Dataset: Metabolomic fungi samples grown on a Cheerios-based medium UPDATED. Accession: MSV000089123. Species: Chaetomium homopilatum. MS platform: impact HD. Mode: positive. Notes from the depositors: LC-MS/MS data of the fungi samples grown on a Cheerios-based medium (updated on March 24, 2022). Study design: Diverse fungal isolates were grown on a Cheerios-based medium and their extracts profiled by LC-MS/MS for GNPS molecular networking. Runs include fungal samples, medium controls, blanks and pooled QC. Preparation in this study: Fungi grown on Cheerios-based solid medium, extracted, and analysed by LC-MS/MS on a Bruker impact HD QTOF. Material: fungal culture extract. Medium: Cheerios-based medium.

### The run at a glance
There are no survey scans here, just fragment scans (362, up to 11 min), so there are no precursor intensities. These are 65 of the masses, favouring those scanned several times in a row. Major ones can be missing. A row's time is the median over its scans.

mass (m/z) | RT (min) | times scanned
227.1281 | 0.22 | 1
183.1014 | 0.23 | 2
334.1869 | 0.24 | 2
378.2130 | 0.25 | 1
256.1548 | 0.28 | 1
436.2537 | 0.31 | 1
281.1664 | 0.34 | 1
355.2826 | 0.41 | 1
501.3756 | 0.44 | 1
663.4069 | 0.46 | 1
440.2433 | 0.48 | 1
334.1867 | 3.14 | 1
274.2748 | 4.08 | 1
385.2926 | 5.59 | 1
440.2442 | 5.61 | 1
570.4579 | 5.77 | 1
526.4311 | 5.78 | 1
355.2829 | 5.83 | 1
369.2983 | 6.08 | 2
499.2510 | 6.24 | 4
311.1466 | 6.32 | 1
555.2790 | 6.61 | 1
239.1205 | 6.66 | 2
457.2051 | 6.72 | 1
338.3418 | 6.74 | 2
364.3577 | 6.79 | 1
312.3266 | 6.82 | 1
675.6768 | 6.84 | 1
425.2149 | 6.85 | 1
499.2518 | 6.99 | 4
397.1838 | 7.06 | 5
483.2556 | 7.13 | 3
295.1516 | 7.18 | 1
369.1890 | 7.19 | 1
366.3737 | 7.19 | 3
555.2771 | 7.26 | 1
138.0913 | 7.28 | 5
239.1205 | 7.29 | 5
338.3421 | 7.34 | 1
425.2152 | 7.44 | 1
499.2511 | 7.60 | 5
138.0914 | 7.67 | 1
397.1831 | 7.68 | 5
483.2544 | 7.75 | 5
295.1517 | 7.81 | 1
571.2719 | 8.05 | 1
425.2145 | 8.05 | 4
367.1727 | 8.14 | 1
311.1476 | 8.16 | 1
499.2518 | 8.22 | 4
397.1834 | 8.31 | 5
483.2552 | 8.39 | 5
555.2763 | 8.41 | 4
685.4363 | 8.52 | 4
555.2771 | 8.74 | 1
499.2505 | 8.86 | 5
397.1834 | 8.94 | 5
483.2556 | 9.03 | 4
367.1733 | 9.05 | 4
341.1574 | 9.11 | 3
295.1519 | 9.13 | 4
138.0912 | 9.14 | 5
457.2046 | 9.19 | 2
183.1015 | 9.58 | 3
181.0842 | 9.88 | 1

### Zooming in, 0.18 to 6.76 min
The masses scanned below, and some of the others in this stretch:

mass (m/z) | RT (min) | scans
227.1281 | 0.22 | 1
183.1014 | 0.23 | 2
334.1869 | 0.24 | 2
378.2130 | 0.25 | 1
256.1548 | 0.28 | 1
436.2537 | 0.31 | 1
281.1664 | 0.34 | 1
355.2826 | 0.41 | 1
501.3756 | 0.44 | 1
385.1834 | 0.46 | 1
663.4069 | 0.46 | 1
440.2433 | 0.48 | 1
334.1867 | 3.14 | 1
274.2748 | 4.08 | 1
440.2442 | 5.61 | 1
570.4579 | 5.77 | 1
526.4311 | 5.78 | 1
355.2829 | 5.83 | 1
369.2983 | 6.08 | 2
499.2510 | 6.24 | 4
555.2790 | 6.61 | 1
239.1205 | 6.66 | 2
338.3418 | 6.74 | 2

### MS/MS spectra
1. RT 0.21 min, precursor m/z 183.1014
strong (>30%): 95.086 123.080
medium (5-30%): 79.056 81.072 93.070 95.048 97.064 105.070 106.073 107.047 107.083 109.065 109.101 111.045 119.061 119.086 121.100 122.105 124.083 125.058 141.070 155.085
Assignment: C10H15O3+; most likely C10H14O3 as [M+H]+. No structure assigned.
Peak formulas, by exact mass:
m/z 93.070 C7H9+
m/z 95.048 C6H7O+
m/z 95.086 C7H11+
m/z 97.064 C6H9O+
m/z 105.070 C8H9+
m/z 109.065 C7H9O+
m/z 109.101 C8H13+
m/z 111.045 C6H7O2+
m/z 119.086 C9H11+
m/z 121.100 C9H13+
m/z 125.058 C7H9O2+
Ranked candidates for C10H14O3 [M+H]+:
0.16 methyl 2,6-dimethyl-4-oxocyclohex-2-ene-1-carboxylate, COC(=O)C1C(C)=CC(=O)CC1C
0.03 (1,4-dimethyl-2-oxocyclohex-3-en-1-yl) acetate, CC(=O)OC1(C)CCC(C)=CC1=O
0.81 something else

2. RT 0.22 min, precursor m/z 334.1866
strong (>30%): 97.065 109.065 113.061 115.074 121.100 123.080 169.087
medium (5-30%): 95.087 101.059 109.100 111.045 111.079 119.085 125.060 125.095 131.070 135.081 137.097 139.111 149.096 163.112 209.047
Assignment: Formula candidates: C15H28NO7+, score 0.61. If C15H28NO7+: fragments: 163.112 C11H15O+, 149.096 C10H13O+, 139.111 C9H15O+, 137.097 C9H13O+, 135.081 C9H11O+, 131.070 C6H11O3+, 125.095 C8H13O+, 125.060 C7H9O2+, 121.100 C9H13+, 119.085 C9H11+, 115.074 C6H11O2+, 111.045 C6H7O2+, 109.100 C8H13+, 109.065 C7H9O+, 101.059 C5H9O2+, 97.065 C6H9O+.

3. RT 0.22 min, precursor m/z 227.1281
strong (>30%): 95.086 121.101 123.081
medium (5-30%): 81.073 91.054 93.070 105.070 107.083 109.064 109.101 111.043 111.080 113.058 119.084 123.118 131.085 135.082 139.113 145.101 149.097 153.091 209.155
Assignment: C12H19O4+; most likely C12H18O4 as [M+H]+. No structure assigned.
Peak formulas, by exact mass:
m/z 91.054 C7H7+
m/z 93.070 C7H9+
m/z 95.086 C7H11+
m/z 105.070 C8H9+
m/z 109.064 C7H9O+
m/z 109.101 C8H13+
m/z 111.043 C6H7O2+
m/z 111.080 C7H11O+
m/z 113.058 C6H9O2+
m/z 119.084 C9H11+
m/z 121.101 C9H13+
m/z 131.085 C10H11+
m/z 145.101 C11H13+
m/z 149.097 C10H13O+
m/z 153.091 C9H13O2+

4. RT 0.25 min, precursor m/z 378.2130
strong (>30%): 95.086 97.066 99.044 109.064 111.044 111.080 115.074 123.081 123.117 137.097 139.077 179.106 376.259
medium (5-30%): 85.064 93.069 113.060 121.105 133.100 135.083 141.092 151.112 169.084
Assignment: Formula candidates: C17H32NO8+, score 0.54. Top candidate: [M+NH4]+ of C17H28O8. If C17H32NO8+: peaks explained: 179.106 C11H15O2+, 151.112 C10H15O+, 141.092 C8H13O2+, 137.097 C9H13O+, 133.100 C10H13+, 123.117 C9H15+, 115.074 C6H11O2+, 113.060 C6H9O2+, 111.080 C7H11O+, 111.044 C6H7O2+, 109.064 C7H9O+, 99.044 C5H7O2+, 97.066 C6H9O+, 95.086 C7H11+, 93.069 C7H9+, 85.064 C5H9O+.

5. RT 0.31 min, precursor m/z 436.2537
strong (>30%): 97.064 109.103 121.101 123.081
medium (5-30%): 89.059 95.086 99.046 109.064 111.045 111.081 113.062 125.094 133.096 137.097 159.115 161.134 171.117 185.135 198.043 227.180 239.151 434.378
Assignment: Tentative composition C20H38NO9+. This spectrum alone may not be enough to confirm it.
Peak formulas, by exact mass:
m/z 89.059 C4H9O2+
m/z 95.086 C7H11+
m/z 97.064 C6H9O+
m/z 109.064 C7H9O+
m/z 111.045 C6H7O2+
m/z 111.081 C7H11O+
m/z 121.101 C9H13+
m/z 159.115 C12H15+
m/z 171.117 C13H15+
m/z 227.180 C17H23+
m/z 239.151 C13H21NO3+•

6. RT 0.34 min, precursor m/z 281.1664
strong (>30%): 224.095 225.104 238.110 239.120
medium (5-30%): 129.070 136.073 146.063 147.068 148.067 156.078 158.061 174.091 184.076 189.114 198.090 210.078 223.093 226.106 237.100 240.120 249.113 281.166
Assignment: Mass differences fit C3H6 to 239.120, C4H8 to 225.104. Small ions: 129.070 C10H9+. Formula candidates: C16H26O2P+, score 0.29.

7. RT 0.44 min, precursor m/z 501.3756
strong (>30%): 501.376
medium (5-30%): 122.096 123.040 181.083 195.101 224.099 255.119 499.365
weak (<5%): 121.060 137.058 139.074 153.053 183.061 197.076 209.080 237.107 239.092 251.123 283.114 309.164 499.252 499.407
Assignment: Small ions: 122.096 C8H12N+.

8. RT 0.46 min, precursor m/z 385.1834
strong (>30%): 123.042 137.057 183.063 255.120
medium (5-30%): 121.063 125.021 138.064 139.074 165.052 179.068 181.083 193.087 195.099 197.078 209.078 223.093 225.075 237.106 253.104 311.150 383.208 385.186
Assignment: Tentative composition C17H30NaO8+.
Peak formulas, by exact mass:
m/z 125.021 C4H6NaO3+
m/z 165.052 C7H10NaO3+
m/z 223.093 C10H16NaO4+
m/z 253.104 C11H18NaO5+
m/z 311.150 C16H23O6+
m/z 385.186 C17H30NaO8+ precursor

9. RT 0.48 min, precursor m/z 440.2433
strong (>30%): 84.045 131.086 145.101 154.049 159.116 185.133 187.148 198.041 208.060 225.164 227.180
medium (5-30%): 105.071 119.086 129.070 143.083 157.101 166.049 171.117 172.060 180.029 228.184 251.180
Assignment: Tentative composition C26H34NO5+.
Peak formulas, by exact mass:
m/z 84.045 C4H6NO+
m/z 105.071 C8H9+
m/z 119.086 C9H11+
m/z 129.070 C10H9+
m/z 131.086 C10H11+
m/z 145.101 C11H13+
m/z 154.049 C7H8NO3+
m/z 157.101 C12H13+
m/z 159.116 C12H15+
m/z 166.049 C8H8NO3+
m/z 171.117 C13H15+
m/z 172.060 C7H10NO4+
m/z 180.029 C8H6NO4+
m/z 185.133 C14H17+
m/z 187.148 C14H19+
m/z 198.041 C8H8NO5+
m/z 208.060 C10H10NO4+
m/z 225.164 C17H21+
m/z 227.180 C17H23+
m/z 251.180 C19H23+

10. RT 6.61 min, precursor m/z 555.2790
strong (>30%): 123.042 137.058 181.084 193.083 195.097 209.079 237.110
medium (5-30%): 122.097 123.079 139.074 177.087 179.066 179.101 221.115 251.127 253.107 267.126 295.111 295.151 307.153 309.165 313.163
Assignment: Small ions: 122.097 C8H12N+.

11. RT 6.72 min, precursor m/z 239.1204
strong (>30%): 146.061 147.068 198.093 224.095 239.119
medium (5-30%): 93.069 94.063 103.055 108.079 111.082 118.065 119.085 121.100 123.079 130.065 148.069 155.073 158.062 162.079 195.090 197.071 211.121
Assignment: Small ions: 118.065 C8H8N+.

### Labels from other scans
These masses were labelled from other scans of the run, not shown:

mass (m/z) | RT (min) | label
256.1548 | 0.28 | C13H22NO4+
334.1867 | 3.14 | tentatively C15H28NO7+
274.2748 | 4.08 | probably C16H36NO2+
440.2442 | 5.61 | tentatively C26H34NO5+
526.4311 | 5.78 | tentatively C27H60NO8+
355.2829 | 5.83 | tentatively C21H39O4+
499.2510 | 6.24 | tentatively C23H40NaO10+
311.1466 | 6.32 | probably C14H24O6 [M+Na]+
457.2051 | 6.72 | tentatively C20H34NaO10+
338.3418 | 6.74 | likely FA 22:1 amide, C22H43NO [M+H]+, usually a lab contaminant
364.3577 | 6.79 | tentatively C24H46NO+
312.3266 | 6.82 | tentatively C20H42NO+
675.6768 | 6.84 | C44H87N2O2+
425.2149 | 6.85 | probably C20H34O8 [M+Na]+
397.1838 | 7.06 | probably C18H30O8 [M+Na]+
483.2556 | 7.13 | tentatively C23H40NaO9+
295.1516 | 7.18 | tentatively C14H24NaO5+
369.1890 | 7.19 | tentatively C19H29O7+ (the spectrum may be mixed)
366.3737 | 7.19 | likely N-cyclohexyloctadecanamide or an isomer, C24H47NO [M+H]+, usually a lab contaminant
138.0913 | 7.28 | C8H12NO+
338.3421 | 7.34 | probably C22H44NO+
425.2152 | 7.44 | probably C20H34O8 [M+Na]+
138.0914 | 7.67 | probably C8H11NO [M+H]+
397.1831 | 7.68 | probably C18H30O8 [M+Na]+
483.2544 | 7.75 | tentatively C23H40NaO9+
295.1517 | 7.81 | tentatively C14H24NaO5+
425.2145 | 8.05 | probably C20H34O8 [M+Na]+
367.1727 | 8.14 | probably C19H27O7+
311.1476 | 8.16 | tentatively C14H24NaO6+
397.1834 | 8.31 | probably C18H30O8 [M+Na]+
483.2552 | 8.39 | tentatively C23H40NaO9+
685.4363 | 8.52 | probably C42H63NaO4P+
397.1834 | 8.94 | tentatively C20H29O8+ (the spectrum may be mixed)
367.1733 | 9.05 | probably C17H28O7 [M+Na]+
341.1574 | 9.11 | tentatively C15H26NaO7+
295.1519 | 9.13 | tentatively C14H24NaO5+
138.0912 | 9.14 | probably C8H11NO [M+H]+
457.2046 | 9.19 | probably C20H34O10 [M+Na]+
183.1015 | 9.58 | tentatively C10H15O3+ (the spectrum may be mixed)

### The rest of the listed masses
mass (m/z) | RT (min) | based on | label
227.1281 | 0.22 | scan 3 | probably C12H18O4 [M+H]+
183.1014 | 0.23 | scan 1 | probably C10H14O3 [M+H]+
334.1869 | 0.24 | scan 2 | no label
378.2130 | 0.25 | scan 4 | no label
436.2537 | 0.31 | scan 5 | tentatively C20H38NO9+
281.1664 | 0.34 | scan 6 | no label
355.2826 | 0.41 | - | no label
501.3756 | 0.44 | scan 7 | no label
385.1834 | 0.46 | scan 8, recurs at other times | tentatively C17H30NaO8+ (perhaps background, or a peak's tail)
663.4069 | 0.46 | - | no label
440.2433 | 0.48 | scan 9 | tentatively C26H34NO5+
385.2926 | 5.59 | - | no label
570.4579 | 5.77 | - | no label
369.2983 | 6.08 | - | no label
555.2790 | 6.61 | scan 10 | no label
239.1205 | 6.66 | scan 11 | no label
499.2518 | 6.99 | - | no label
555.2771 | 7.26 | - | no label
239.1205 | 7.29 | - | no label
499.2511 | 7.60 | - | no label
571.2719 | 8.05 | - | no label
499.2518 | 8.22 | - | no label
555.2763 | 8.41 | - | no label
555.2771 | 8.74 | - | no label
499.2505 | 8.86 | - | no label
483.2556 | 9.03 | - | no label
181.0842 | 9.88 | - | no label